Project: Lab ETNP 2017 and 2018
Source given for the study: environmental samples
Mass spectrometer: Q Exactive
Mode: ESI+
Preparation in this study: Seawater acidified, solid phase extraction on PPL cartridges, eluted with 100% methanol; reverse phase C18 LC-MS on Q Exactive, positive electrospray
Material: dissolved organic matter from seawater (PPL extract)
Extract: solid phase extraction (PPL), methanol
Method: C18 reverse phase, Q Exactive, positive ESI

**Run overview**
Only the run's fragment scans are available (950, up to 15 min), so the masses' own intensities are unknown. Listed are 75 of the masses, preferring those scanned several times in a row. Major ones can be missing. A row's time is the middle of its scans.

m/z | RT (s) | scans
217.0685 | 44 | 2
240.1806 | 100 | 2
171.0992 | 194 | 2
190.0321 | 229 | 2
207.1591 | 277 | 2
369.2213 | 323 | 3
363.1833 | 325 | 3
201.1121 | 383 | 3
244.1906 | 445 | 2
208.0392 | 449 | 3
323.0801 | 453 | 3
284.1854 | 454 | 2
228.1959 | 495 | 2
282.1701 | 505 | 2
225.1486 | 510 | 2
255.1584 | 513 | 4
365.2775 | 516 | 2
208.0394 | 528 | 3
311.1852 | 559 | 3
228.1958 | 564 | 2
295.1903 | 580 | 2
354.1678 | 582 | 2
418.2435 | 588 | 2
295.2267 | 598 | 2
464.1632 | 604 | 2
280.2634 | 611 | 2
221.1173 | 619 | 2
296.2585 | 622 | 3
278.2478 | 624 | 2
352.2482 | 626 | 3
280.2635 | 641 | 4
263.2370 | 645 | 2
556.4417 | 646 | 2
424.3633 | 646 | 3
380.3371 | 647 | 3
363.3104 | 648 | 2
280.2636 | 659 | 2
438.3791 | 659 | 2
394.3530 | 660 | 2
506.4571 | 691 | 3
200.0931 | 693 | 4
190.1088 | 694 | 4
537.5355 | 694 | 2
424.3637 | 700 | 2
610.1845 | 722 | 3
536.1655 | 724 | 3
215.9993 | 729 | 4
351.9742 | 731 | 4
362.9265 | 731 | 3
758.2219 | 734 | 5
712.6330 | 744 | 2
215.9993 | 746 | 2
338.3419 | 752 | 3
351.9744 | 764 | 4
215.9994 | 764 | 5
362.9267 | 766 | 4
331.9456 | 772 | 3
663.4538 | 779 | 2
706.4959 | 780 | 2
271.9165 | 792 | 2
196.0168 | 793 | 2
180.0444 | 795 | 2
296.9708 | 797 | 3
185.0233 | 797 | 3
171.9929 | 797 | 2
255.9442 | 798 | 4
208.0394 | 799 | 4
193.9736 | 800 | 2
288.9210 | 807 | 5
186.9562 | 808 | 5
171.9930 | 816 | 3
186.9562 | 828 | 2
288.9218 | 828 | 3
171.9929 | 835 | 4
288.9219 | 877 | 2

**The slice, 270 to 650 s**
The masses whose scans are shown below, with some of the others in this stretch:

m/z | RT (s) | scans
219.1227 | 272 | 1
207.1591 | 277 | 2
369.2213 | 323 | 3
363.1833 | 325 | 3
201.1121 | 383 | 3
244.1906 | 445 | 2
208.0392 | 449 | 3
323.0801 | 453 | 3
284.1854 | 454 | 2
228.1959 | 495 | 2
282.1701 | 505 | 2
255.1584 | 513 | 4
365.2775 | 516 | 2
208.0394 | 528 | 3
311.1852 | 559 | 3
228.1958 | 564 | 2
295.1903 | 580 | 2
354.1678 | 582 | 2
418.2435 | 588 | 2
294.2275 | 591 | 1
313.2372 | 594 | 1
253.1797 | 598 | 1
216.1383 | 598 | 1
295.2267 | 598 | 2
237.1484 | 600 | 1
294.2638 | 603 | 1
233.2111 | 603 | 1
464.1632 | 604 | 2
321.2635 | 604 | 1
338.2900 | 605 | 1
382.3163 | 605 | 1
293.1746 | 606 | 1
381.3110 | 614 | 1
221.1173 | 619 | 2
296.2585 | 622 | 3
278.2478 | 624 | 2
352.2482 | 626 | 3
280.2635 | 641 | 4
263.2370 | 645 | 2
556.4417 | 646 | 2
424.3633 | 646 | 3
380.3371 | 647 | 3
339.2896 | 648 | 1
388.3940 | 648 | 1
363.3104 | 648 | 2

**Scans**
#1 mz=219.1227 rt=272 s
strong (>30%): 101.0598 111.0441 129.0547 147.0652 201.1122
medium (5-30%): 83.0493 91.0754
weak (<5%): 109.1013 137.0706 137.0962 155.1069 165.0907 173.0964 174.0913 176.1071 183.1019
Fragment formulas: 201.1122 C10H17O4+, 147.0652 C6H11O4+, 129.0547 C6H9O3+, 111.0441 C6H7O2+, 101.0598 C5H9O2+, 83.0493 C5H7O+. Likely formula C10H18O5 ([M+H]+, ion C10H19O5+).

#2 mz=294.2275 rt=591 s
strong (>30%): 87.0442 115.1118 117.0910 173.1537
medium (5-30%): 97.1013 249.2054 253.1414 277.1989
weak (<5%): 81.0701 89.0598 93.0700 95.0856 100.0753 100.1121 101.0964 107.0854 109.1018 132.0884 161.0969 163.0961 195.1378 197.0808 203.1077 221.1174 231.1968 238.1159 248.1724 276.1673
Assigned product ions: 115.1118 C7H15O+, 87.0442 C4H7O2+. Likely formula C14H28O5 ([M+NH4]+, ion C14H32NO5+).
Ranked candidates for C14H28O5 [M+NH4]+:
- 2-[2-(2-butoxypropoxy)propoxy]propyl formate, CCCCOC(C)COC(C)COC(C)COC=O, p=0.09
- CCCCOCC(C)OCC(C)OCC(C)OC=O (in silico), p=0.07
- CCCCOCCCOCCCOCCCOC=O (in silico), p=0.03
- 2-[2-(2-butan-2-yloxypropoxy)propoxy]propyl formate, CCC(C)OC(C)COC(C)COC(C)COC=O, p=0.03
- not listed, p=0.78

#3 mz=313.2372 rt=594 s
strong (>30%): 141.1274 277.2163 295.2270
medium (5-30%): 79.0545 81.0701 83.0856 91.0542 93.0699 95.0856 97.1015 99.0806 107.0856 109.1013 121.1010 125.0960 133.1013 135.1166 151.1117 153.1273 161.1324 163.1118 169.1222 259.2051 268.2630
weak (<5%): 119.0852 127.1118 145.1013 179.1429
Assigned ions: 295.2270 C18H31O3+, 277.2163 C18H29O2+, 169.1222 C10H17O2+, 99.0806 C6H11O+. Level 3: related to FA 18:2;O, with +O (+15.9949 Da). 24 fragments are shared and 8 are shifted. Ion C18H33O4+, neutral C18H32O4. Reads as an extra oxygen (hydroxylated or oxidized form). Treat the relationship as a lead only.

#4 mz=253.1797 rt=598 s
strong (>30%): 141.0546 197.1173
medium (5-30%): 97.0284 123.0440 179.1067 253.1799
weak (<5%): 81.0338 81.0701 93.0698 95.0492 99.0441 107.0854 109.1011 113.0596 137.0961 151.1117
Assigned product ions: 197.1173 C11H17O3+, 179.1067 C11H15O2+, 151.1117 C10H15O+, 141.0546 C7H9O3+, 123.0440 C7H7O2+, 97.0284 C5H5O2+. Likely formula C15H24O3 ([M+H]+, ion C15H25O3+).
Ranked candidates for C15H24O3 [M+H]+:
- 5,7-ditert-butyl-8-oxabicyclo[3.2.1]octane-3,6-dione, CC(C)(C)C1C(=O)C2(C(C)(C)C)CC(=O)CC1O2, p=0.09
- CC(C)(C)CC(=O)C=CC=CC(=O)OC(C)(C)C (in silico), p=0.04
- not listed, p=0.87

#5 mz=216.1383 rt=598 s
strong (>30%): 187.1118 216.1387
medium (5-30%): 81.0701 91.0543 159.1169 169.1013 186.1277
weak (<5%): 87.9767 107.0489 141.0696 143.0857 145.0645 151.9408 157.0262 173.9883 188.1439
Fragments: 187.1118 C13H15O+, 159.1169 C12H15+. Likely formula C14H17NO ([M+H]+, ion C14H18NO+).

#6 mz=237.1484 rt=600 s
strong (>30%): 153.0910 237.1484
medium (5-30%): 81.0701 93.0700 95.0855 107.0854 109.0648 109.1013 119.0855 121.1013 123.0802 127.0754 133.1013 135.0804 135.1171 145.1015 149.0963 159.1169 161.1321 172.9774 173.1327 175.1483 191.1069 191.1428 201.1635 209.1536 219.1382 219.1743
Ion formula C14H21O3+; adduct and structure open.

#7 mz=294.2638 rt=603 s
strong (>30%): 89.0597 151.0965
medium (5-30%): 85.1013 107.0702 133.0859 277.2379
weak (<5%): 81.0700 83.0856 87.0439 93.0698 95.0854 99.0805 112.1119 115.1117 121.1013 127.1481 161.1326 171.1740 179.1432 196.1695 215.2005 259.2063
Likely formula C15H32O4 ([M+NH4]+, ion C15H36NO4+). Likely class: Organooxygen compounds.
Ranked candidates for C15H32O4 [M+NH4]+:
- 2-[2-(2-nonoxyethoxy)ethoxy]ethanol, CCCCCCCCCOCCOCCOCCO, p=0.45
- 2-[2-[2-(7-methyloctoxy)ethoxy]ethoxy]ethanol, CC(C)CCCCCCOCCOCCOCCO, p=0.04
- not listed, p=0.51

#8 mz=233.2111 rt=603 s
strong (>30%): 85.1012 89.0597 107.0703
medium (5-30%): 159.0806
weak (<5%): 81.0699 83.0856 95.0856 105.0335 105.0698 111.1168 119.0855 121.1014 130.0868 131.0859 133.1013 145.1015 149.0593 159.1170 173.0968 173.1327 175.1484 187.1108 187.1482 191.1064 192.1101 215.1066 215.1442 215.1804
Assigned ions: 107.0703 C4H11O3+, 85.1012 C6H13+. Likely formula C13H28O3 ([M+H]+, ion C13H29O3+).
Ranked candidates for C13H28O3 [M+H]+:
- 2-(2-nonoxyethoxy)ethanol, CCCCCCCCCOCCOCCO, p=0.27
- 2-[2-(7-methyloctoxy)ethoxy]ethanol, CC(C)CCCCCCOCCOCCO, p=0.10
- not listed, p=0.63

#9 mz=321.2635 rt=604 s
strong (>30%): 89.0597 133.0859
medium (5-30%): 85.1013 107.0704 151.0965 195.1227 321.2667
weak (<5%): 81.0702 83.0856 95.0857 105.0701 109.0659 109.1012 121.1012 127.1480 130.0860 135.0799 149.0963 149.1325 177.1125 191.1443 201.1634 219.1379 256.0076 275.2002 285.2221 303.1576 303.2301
Fragments: 195.1227 C8H19O5+, 85.1013 C6H13+. Likely formula C17H36O5 ([M+H]+, ion C17H37O5+). Likely class: Organooxygen compounds.
Ranked candidates for C17H36O5 [M+H]+:
- 2-[2-[2-(2-nonoxyethoxy)ethoxy]ethoxy]ethanol, CCCCCCCCCOCCOCCOCCOCCO, p=0.49
- 2-[2-[2-[2-(7-methyloctoxy)ethoxy]ethoxy]ethoxy]ethanol, CC(C)CCCCCCOCCOCCOCCOCCO, p=0.04
- 2-[2-[2-[2-(2-methyloctoxy)ethoxy]ethoxy]ethoxy]ethanol, CCCCCCC(C)COCCOCCOCCOCCO, p=0.04
- 2-[2-[2-[2-(3-methyloctoxy)ethoxy]ethoxy]ethoxy]ethanol, CCCCCC(C)CCOCCOCCOCCOCCO, p=0.04
- 2-[2-[2-[2-(6-methyloctoxy)ethoxy]ethoxy]ethoxy]ethanol, CCC(C)CCCCCOCCOCCOCCOCCO, p=0.03
- not listed, p=0.36

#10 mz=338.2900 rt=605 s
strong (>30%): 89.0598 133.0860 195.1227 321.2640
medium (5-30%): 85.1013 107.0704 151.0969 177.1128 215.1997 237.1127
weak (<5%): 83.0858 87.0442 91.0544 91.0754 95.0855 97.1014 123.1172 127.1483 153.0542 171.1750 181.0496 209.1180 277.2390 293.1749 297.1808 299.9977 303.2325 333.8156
Comes out with scan 9, and the two masses fit one molecule, C17H36O5, as [M+H]+ there and [M+NH4]+ here. So this ion is probably C17H40NO5+.
Ranked candidates for C17H36O5 [M+NH4]+:
- 2-[2-[2-(2-nonoxyethoxy)ethoxy]ethoxy]ethanol, CCCCCCCCCOCCOCCOCCOCCO, p=0.34
- 2-[2-[2-[2-(7-methyloctoxy)ethoxy]ethoxy]ethoxy]ethanol, CC(C)CCCCCCOCCOCCOCCOCCO, p=0.06
- not listed, p=0.60

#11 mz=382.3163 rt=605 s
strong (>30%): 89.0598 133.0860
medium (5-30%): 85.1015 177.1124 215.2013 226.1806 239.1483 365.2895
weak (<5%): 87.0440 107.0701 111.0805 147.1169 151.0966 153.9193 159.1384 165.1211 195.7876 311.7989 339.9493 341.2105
Fragment formulas: 365.2895 C19H41O6+, 239.1483 C10H23O6+, 177.1124 C8H17O4+, 133.0860 C6H13O3+, 89.0598 C4H9O2+, 85.1015 C6H13+. Likely formula C19H40O6 ([M+NH4]+, ion C19H44NO6+). Likely class: Organooxygen compounds.

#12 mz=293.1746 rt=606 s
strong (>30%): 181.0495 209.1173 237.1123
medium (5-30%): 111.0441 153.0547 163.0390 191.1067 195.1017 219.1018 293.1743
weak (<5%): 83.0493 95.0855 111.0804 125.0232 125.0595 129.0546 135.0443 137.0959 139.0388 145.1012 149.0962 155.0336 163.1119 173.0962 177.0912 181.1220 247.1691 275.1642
Fragment formulas: 237.1123 C13H17O4+, 209.1173 C12H17O3+. Ion formula C17H25O4+; adduct and structure open.

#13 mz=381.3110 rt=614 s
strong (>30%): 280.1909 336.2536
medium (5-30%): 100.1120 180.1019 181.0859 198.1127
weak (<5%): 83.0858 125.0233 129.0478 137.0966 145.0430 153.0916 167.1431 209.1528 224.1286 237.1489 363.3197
Assigned product ions: 336.2536 C20H34NO3+, 280.1909 C16H26NO3+. Tentative composition C22H41N2O3+.

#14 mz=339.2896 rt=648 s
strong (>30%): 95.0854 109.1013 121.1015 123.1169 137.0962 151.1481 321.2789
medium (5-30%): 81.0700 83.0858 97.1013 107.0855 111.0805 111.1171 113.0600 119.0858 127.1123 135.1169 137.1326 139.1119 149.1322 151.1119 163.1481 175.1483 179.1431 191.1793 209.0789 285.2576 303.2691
Fragments: 321.2789 C21H37O2+, 151.1481 C11H19+, 123.1169 C9H15+, 121.1015 C9H13+, 109.1013 C8H13+, 95.0854 C7H11+. Level 3: related to the [M+H]+ ion of Lactobacillic acid, CCCCCCC1CC1CCCCCCCCCC(=O)O, with +C2H2O (+42.0106 Da). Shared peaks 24, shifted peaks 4. Likely C21H38O3, observed as [M+H]+. Treat the relationship as a lead only.

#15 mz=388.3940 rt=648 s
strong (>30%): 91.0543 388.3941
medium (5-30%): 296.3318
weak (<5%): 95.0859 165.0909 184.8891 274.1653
Assigned ions: 296.3318 C20H42N+, 91.0543 C7H7+. Ion formula C27H50N+; adduct and structure open. Likely class: Benzene and substituted derivatives.

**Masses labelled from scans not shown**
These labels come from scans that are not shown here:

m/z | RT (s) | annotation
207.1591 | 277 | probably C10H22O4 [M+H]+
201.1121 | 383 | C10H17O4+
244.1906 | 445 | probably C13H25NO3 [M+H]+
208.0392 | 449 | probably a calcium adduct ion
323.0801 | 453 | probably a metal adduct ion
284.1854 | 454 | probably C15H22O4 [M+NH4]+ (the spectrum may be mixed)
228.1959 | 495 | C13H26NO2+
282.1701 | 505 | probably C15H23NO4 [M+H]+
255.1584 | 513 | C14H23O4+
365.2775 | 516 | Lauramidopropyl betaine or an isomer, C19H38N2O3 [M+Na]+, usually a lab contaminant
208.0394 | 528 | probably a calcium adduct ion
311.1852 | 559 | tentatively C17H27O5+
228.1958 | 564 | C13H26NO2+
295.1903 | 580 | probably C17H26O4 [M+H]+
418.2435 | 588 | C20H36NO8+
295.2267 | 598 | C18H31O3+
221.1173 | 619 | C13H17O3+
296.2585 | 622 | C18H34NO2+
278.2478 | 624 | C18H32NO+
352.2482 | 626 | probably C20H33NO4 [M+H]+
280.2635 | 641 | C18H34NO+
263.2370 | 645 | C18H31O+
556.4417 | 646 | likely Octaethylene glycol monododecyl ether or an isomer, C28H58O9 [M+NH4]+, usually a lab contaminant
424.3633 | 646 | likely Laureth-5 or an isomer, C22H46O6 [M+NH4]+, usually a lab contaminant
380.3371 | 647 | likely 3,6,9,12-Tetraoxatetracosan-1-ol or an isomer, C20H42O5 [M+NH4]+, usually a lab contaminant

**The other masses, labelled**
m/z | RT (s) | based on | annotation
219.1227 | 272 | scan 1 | probably C10H18O5 [M+H]+
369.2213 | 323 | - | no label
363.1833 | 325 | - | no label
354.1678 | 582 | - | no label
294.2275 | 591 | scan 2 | probably C14H28O5 [M+NH4]+
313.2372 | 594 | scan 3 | C18H33O4+
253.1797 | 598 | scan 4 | probably C15H24O3 [M+H]+
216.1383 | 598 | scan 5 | probably C14H17NO [M+H]+
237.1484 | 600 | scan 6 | C14H21O3+
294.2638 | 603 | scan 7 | probably C15H32O4 [M+NH4]+
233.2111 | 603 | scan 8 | probably C13H28O3 [M+H]+
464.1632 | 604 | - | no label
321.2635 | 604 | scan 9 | probably C17H36O5 [M+H]+
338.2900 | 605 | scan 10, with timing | probably [M+NH4]+ of the molecule that gives 321.2635 (C17H36O5)
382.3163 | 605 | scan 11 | probably C19H40O6 [M+NH4]+
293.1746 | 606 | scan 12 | C17H25O4+
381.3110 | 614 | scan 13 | tentatively C22H41N2O3+
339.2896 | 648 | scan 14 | probably C21H38O3 [M+H]+
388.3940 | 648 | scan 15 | C27H50N+
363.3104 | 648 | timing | probably [M+H]+ of the molecule that gives 380.3371 (likely 3,6,9,12-Tetraoxatetracosan-1-ol or an isomer), usually a lab contaminant

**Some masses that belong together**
- At 604 s, 2 masses probably come from one molecule, C17H36O5: 321.2635 [M+H]+ and 338.2900 [M+NH4]+.
- At 647 s, 2 masses probably come from one molecule, likely 3,6,9,12-Tetraoxatetracosan-1-ol or an isomer (C20H42O5), usually a lab contaminant: 380.3371 [M+NH4]+ and 363.3104 [M+H]+.